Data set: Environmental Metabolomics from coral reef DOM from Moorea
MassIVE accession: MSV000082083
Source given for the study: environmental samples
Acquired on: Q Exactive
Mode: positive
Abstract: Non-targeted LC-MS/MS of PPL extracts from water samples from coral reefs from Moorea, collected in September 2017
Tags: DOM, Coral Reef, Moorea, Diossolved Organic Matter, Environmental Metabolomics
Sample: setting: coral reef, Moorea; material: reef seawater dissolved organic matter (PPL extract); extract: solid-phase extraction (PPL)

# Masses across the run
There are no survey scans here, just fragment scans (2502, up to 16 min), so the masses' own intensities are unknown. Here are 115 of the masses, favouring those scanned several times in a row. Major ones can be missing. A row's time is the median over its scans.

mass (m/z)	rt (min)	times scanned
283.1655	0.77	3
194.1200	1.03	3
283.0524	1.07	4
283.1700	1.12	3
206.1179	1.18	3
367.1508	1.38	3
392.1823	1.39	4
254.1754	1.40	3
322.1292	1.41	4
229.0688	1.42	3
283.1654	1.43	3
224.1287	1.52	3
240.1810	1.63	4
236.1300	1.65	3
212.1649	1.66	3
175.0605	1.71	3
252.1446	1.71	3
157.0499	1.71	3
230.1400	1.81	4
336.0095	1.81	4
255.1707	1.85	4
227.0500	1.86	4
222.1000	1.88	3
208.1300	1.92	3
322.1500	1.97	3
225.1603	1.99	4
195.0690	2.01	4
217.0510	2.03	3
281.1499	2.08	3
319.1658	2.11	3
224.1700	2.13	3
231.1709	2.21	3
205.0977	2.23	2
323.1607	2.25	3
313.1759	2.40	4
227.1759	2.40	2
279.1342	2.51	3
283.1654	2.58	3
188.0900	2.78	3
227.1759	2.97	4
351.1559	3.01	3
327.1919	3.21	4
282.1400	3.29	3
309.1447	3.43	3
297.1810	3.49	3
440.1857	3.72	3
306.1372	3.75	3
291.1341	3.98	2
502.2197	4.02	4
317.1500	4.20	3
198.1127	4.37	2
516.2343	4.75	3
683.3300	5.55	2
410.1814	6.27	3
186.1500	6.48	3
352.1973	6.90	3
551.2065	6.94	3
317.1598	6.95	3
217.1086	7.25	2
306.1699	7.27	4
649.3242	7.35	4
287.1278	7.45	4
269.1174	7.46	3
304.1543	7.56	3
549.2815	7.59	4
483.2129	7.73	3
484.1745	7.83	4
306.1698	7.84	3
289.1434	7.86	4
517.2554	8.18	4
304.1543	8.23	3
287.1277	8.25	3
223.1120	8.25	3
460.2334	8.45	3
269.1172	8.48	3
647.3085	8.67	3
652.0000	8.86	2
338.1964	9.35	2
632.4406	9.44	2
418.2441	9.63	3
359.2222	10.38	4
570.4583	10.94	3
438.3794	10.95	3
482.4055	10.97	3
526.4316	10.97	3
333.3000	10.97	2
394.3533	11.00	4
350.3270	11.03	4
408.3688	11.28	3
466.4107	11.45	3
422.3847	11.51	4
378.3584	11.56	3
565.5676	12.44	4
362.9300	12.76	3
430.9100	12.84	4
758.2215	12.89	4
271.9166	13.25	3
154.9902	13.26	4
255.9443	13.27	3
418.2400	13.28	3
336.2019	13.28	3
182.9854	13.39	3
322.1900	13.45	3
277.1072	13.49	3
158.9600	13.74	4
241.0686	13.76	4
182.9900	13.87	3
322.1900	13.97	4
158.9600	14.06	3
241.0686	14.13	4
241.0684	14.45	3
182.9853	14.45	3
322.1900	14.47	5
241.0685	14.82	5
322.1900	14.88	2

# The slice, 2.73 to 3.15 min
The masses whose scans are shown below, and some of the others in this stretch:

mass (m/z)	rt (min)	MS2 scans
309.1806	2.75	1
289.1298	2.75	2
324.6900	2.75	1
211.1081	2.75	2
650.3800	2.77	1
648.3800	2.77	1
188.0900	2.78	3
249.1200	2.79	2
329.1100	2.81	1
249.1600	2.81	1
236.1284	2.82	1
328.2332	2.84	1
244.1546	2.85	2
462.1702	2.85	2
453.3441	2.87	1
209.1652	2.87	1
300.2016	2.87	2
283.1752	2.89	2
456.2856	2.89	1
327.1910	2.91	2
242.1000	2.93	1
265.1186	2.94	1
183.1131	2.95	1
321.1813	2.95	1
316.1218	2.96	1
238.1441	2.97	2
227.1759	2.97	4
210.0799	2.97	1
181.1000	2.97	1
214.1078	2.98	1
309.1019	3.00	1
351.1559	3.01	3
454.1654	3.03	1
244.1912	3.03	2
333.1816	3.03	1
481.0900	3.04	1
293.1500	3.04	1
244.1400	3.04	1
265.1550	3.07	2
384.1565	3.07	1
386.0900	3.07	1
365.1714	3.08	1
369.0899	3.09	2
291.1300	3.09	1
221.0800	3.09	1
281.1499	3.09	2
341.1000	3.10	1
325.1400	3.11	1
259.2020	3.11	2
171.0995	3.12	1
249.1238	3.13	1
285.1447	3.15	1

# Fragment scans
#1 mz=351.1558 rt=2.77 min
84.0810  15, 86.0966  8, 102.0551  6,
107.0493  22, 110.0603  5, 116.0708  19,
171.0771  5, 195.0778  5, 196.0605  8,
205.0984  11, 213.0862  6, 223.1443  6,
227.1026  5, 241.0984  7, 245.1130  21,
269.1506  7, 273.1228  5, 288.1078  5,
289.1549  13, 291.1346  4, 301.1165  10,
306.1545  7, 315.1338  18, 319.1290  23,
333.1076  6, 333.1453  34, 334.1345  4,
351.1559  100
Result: Ion formula C17H23N2O6+; adduct and structure open. Confidence 0.92.
Peaks: 84.0810 C5H10N+ | 86.0966 C5H12N+ | 102.0551 C4H8NO2+ | 107.0493 C7H7O+ | 110.0603 C6H8NO+ | 116.0708 C5H10NO2+ | 171.0771 C7H11N2O3+ | 196.0605 C9H10NO4+ | 205.0984 C11H13N2O2+ | 223.1443 C12H19N2O2+ | 227.1026 C10H15N2O4+ | 241.0984 C14H13N2O2+ | 245.1130 C10H17N2O5+ | 269.1506 C13H21N2O4+ loss of C4H2O2 | 273.1228 C15H17N2O3+ loss of C2H6O3 | 289.1549 C16H21N2O3+ loss of CH2O3 | 291.1346 C15H19N2O4+ loss of C2H4O2 | 315.1338 C17H19N2O4+ loss of 2 H2O | 319.1290 C16H19N2O5+ loss of CH4O | 333.1453 C17H21N2O5+ loss of H2O | 351.1559 C17H23N2O6+ (precursor)

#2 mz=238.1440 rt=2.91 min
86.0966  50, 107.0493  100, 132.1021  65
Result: Likely formula C13H19NO3 ([M+H]+, ion C13H20NO3+). Confidence 0.99.
Peaks: 86.0966 C5H12N+ | 107.0493 C7H7O+ | 132.1021 C6H14NO2+

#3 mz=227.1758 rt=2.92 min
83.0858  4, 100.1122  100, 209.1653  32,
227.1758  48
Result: Ion formula C12H23N2O2+; adduct and structure open. Confidence 1.00.
Peaks: 83.0858 C6H11+ | 100.1122 C6H14N+ | 209.1653 C12H21N2O+ loss of H2O | 227.1758 C12H23N2O2+ (precursor)

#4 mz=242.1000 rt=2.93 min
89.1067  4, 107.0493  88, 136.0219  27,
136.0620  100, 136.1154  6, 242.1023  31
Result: Best ion formula, uncertain: C9H17NNaO5+. This scan alone may not settle the call.

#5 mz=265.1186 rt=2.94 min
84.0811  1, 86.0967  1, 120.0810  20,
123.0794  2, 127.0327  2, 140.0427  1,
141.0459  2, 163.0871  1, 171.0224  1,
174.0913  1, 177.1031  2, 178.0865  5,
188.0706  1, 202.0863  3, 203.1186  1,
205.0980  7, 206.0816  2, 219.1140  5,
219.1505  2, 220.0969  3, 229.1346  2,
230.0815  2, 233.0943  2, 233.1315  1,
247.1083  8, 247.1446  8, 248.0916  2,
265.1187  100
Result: Ion formula C13H17N2O4+; adduct and structure open. Confidence 0.98.
Peaks: 84.0811 C5H10N+ | 86.0967 C5H12N+ | 120.0810 C8H10N+ | 163.0871 C9H11N2O+ | 174.0913 C11H12NO+ loss of C2H5NO3 | 177.1031 C10H13N2O+ loss of C3H4O3 | 178.0865 C10H12NO2+ loss of C3H5NO2 | 188.0706 C11H10NO2+ loss of C2H7NO2 | 202.0863 C12H12NO2+ loss of CH5NO2 | 203.1186 C12H15N2O+ loss of CH2O3 | 205.0980 C11H13N2O2+ loss of C2H4O2 | 206.0816 C11H12NO3+ loss of C2H5NO | 219.1140 C12H15N2O2+ loss of CH2O2 | 220.0969 C12H14NO3+ loss of CH3NO | 230.0815 C13H12NO3+ loss of H2O + NH3 | 247.1083 C13H15N2O3+ loss of H2O | 248.0916 C13H14NO4+ loss of NH3 | 265.1187 C13H17N2O4+ (precursor)

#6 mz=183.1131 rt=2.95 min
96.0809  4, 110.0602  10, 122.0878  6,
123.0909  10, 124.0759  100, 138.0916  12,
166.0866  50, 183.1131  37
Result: Ion formula C9H15N2O2+; adduct and structure open. Confidence 1.00.
Peaks: 96.0809 C6H10N+ loss of C3H5NO2 | 110.0602 C6H8NO+ loss of C3H7NO | 123.0909 C7H11N2+ loss of C2H4O2 | 124.0759 C7H10NO+ loss of C2H5NO | 138.0916 C8H12NO+ loss of CH3NO | 166.0866 C9H12NO2+ loss of NH3 | 183.1131 C9H15N2O2+ (precursor)

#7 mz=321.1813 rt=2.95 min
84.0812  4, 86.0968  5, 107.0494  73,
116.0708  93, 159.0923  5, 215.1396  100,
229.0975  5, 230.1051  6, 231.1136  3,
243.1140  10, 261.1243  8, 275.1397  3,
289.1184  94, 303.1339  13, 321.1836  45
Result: Low-mass fragments fit 116.0708 C5H10NO2+, 107.0494 C7H7O+.

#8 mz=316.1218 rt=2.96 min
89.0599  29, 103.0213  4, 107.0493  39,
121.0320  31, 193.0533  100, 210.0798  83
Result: Likely formula C14H21NO5S ([M+H]+, ion C14H22NO5S+). Confidence 0.80.
Peaks: 89.0599 C4H9O2+ | 103.0213 C4H7OS+ | 107.0493 C7H7O+ | 121.0320 C4H9O2S+ | 193.0533 C7H13O4S+ | 210.0798 C7H16NO4S+

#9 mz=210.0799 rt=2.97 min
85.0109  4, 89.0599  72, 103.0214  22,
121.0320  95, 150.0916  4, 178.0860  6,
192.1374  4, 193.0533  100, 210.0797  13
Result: Ion formula C7H16NO4S+; adduct and structure open. Confidence 0.93. Likely class: Carboxylic acids and derivatives.
Peaks: 89.0599 C4H9O2+ | 103.0214 C4H7OS+ | 121.0320 C4H9O2S+ loss of C3H7NO2 | 193.0533 C7H13O4S+ loss of NH3 | 210.0797 C7H16NO4S+ (precursor)

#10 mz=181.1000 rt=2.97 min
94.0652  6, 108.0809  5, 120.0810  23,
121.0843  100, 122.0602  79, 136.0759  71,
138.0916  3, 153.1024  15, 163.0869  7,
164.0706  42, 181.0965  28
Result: Ion formula C9H13N2O2+; adduct and structure open. Confidence 0.92.
Peaks: 94.0652 C6H8N+ loss of C3H5NO2 | 108.0809 C7H10N+ loss of C2H3NO2 | 120.0810 C8H10N+ loss of CH3NO2 | 122.0602 C7H8NO+ loss of C2H5NO | 136.0759 C8H10NO+ loss of CH3NO | 153.1024 C8H13N2O+ loss of CO | 163.0869 C9H11N2O+ loss of H2O | 164.0706 C9H10NO2+ loss of NH3 | 181.0965 C9H13N2O2+ (precursor)

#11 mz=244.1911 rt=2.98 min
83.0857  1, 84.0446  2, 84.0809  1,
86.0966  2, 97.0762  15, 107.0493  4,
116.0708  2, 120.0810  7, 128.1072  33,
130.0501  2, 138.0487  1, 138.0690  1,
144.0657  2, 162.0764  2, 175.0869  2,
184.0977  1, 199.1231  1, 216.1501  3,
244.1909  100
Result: Low-mass fragments fit 144.0657 C6H10NO3+, 130.0501 C5H8NO3+, 128.1072 C7H14NO+, 116.0708 C5H10NO2+, 84.0446 C4H6NO+.

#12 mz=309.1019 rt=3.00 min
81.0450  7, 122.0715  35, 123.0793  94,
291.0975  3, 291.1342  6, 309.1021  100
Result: Best ion formula, uncertain: C13H17N4O3S+. Confidence 0.66.
Peaks: 81.0450 C4H5N2+ | 122.0715 C6H8N3+ | 123.0793 C6H9N3+• | 309.1021 C13H17N4O3S+ (precursor)
Chance of each structure: cycotiamine, CC(=C1CCOC(=O)S1)N(C=O)Cc1cnc(C)nc1N as [M+H]+ (0.30) | Cc1ncc(C[n+]2csc(CCOC(=O)O)c2C)c(N)n1 as [M]+ (in silico) (0.06) | not listed (0.64)

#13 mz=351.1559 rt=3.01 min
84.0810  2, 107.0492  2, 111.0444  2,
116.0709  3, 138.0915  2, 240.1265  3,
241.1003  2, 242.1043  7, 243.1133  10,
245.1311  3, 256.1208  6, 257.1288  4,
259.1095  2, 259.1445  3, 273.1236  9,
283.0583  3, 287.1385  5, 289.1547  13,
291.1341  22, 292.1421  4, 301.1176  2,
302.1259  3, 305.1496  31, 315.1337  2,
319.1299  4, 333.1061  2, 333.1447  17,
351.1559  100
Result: Ion formula C17H23N2O6+; adduct and structure open. Confidence 0.99.
Peaks: 84.0810 C5H10N+ | 107.0492 C7H7O+ | 111.0444 C6H7O2+ | 116.0709 C5H10NO2+ | 138.0915 C8H12NO+ | 242.1043 C14H14N2O2+• | 243.1133 C14H15N2O2+ | 256.1208 C15H16N2O2+• | 257.1288 C15H17N2O2+ loss of C2H6O4 | 259.1445 C15H19N2O2+ loss of C2H4O4 | 273.1236 C15H17N2O3+ loss of C2H6O3 | 287.1385 C16H19N2O3+ loss of CH2O2 + H2O | 289.1547 C16H21N2O3+ loss of CH2O3 | 291.1341 C15H19N2O4+ loss of C2H4O2 | 292.1421 C15H20N2O4+• | 301.1176 C16H17N2O4+ | 305.1496 C16H21N2O4+ loss of CH2O2 | 315.1337 C17H19N2O4+ loss of 2 H2O | 319.1299 C16H19N2O5+ loss of CH4O | 333.1447 C17H21N2O5+ loss of H2O | 351.1559 C17H23N2O6+ (precursor)

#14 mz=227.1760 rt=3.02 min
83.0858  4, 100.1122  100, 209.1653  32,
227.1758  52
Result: Ion formula C12H23N2O2+; adduct and structure open. Confidence 1.00.
Peaks: 100.1122 C6H14N+ | 209.1653 C12H21N2O+ loss of H2O | 227.1758 C12H23N2O2+ (precursor)

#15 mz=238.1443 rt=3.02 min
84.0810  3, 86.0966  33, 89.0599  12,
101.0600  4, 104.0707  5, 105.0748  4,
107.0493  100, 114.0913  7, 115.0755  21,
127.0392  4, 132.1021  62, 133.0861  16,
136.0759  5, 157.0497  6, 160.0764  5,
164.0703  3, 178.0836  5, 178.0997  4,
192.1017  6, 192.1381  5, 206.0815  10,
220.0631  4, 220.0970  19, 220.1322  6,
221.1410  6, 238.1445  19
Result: Likely formula C13H19NO3 ([M+H]+, ion C13H20NO3+). Confidence 0.92. Likely class: Carboxylic acids and derivatives.
Peaks: 86.0966 C5H12N+ | 104.0707 C4H10NO2+ | 107.0493 C7H7O+ | 114.0913 C6H12NO+ | 115.0755 C6H11O2+ | 127.0392 C6H7O3+ | 132.1021 C6H14NO2+ | 136.0759 C8H10NO+ | 160.0764 C10H10NO+ | 192.1017 C11H14NO2+ loss of C2H6O | 192.1381 C12H18NO+ loss of CH2O2 | 238.1445 C13H20NO3+ (precursor)

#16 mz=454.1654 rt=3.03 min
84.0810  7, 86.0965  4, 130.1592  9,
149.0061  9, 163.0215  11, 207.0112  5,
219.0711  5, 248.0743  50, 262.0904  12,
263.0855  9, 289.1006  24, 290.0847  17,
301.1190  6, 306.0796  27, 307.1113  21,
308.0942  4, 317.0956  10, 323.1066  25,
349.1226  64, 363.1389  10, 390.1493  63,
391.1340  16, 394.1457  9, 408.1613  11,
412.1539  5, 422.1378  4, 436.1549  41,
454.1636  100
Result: Precursor loses H2O to 436.1549, CH2O2 + H2O to 390.1493. Low-mass fragments fit 130.1592 C8H20N+, 86.0965 C5H12N+, 84.0810 C5H10N+. Candidate ion formulas, none certain: C20H28N3O7S+ 0.41.

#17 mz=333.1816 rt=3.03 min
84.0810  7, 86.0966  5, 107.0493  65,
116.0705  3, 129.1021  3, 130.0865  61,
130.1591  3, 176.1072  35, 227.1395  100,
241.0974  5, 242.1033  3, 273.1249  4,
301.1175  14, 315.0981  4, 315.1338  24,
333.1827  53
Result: Likely formula C18H24N2O4 ([M+H]+, ion C18H25N2O4+). Confidence 0.86.
Peaks: 84.0810 C5H10N+ | 86.0966 C5H12N+ | 107.0493 C7H7O+ | 130.0865 C6H12NO2+ | 176.1072 C11H14NO+ | 227.1395 C11H19N2O3+ | 333.1827 C18H25N2O4+ (precursor)

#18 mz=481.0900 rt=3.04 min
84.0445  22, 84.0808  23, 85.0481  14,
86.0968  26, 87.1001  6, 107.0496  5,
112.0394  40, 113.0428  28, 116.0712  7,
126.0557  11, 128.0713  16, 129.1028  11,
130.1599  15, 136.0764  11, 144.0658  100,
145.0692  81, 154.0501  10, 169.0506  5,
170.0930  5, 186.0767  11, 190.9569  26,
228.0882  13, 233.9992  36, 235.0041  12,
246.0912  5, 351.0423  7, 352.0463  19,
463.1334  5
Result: Precursor loses C5H7NO3 to 352.0463. Low-mass fragments fit 170.0930 C7H12N3O2+, 169.0506 C9H5N4+, 154.0501 C7H8NO3+, 144.0658 C6H10NO3+, 129.1028 C6H13N2O+, 116.0712 C5H10NO2+, 112.0394 C5H6NO2+, 86.0968 C5H12N+, 84.0808 C5H10N+, 84.0445 C4H6NO+. Commonly read as 86.0968 (leucine or isoleucine immonium), 84.0808 (lysine or pipecolate immonium), 84.0445 (glutamate or glutamine fragment), though other structures fit.

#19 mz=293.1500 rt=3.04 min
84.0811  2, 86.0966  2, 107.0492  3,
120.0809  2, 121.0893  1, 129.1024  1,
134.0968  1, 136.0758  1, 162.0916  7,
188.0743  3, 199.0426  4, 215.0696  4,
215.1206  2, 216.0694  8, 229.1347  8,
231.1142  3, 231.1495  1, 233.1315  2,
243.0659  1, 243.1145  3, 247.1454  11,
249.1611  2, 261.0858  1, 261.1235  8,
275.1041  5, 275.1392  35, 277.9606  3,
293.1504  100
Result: Likely formula C15H20N2O4 ([M+H]+, ion C15H21N2O4+). Confidence 0.78.
Peaks: 84.0811 C5H10N+ | 86.0966 C5H12N+ | 107.0492 C7H7O+ | 120.0809 C8H10N+ | 162.0916 C10H12NO+ | 215.0696 C13H11O3+ | 229.1347 C14H17N2O+ loss of CH2O2 + H2O | 247.1454 C14H19N2O2+ loss of CH2O2 | 261.1235 C14H17N2O3+ loss of CH4O | 275.1392 C15H19N2O3+ loss of H2O | 293.1504 C15H21N2O4+ (precursor)

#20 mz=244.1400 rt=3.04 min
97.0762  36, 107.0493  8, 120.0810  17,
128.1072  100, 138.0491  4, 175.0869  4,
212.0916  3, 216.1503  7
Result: Low-mass fragments fit 97.0762 C5H9N2+. Candidate ion formulas, none certain: C9H18N5O3+ 0.16.

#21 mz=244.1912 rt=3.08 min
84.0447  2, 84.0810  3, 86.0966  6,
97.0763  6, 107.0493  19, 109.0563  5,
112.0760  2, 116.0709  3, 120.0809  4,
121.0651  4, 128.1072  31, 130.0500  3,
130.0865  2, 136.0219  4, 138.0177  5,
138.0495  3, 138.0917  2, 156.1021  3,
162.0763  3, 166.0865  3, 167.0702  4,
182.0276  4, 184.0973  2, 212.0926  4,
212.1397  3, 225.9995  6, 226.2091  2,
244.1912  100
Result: Low-mass fragments fit 156.1021 C8H14NO2+, 130.0865 C6H12NO2+, 130.0500 C5H8NO3+, 128.1072 C7H14NO+, 116.0709 C5H10NO2+, 112.0760 C6H10NO+, 86.0966 C5H12N+, 84.0810 C5H10N+, 84.0447 C4H6NO+. Commonly read as 86.0966 (leucine or isoleucine immonium), though other structures fit. Candidate ion formulas, none certain: C13H26NO3+ 0.21.

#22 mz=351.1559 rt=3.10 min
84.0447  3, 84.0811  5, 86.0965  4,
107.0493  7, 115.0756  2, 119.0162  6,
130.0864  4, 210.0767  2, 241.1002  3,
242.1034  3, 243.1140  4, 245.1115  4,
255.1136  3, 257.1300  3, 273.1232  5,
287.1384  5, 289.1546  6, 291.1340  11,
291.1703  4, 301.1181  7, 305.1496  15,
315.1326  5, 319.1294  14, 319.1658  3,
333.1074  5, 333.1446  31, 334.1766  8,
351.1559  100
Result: Best ion formula, uncertain: C17H23N2O6+. Confidence 0.90.
Peaks: 84.0447 C4H6NO+ | 84.0811 C5H10N+ | 86.0965 C5H12N+ | 107.0493 C7H7O+ | 115.0756 C6H11O2+ | 130.0864 C6H12NO2+ | 210.0767 C10H12NO4+ | 242.1034 C11H16NO5+ | 243.1140 C14H15N2O2+ | 255.1136 C15H15N2O2+ | 273.1232 C15H17N2O3+ loss of C2H6O3 | 287.1384 C16H19N2O3+ loss of CH2O2 + H2O | 289.1546 C16H21N2O3+ loss of CH2O3 | 291.1340 C15H19N2O4+ loss of C2H4O2 | 301.1181 C16H17N2O4+ | 305.1496 C16H21N2O4+ loss of CH2O2 | 319.1294 C16H19N2O5+ loss of CH4O | 333.1446 C17H21N2O5+ loss of H2O | 351.1559 C17H23N2O6+ (precursor)

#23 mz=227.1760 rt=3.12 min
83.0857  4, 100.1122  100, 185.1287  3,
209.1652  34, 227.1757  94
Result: Ion formula C12H23N2O2+; adduct and structure open. Confidence 1.00.
Peaks: 100.1122 C6H14N+ | 209.1652 C12H21N2O+ loss of H2O | 227.1757 C12H23N2O2+ (precursor)

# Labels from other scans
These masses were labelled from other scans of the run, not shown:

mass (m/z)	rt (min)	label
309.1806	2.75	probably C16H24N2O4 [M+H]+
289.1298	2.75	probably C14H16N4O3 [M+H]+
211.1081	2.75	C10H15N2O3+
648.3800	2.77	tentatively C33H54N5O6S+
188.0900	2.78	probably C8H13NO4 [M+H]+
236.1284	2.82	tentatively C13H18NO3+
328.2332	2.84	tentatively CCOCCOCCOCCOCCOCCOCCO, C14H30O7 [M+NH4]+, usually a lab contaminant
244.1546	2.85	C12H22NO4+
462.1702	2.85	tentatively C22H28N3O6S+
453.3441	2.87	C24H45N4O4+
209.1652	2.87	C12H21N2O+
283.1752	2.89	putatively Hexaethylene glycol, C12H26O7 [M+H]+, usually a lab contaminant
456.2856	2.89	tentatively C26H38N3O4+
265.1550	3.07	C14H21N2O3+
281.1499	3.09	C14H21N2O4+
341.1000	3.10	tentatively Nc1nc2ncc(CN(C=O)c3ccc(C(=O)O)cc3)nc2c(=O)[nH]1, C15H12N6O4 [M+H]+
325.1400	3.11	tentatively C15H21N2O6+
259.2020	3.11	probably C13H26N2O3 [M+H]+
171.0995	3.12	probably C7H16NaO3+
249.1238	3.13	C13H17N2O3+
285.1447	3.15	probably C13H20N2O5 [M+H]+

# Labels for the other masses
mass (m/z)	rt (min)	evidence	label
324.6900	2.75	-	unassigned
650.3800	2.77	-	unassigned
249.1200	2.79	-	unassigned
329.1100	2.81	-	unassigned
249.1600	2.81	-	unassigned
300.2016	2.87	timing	probably [M+NH4]+ of the molecule that gives 283.1752 (putatively Hexaethylene glycol), usually a lab contaminant
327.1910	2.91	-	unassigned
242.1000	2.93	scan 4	tentatively C9H17NNaO5+
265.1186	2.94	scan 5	C13H17N2O4+
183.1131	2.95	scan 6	C9H15N2O2+
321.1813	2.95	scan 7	unassigned
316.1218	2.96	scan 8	probably C14H21NO5S [M+H]+
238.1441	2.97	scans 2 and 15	probably C13H19NO3 [M+H]+
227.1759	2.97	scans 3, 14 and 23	C12H23N2O2+
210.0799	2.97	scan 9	C7H16NO4S+
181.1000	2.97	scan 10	C9H13N2O2+
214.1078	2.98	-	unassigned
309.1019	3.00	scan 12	tentatively C13H17N4O3S+
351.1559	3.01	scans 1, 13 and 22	C17H23N2O6+
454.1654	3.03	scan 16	unassigned
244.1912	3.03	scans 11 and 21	unassigned
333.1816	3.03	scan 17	probably C18H24N2O4 [M+H]+
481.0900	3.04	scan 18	unassigned
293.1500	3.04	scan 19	probably C15H20N2O4 [M+H]+
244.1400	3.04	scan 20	unassigned
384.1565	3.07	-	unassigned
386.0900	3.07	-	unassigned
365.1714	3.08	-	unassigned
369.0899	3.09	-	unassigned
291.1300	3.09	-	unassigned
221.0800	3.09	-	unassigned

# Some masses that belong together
- At 2.89 min, 2 masses probably come from one molecule, putatively Hexaethylene glycol (C12H26O7), usually a lab contaminant: 283.1752 [M+H]+ and 300.2016 [M+NH4]+.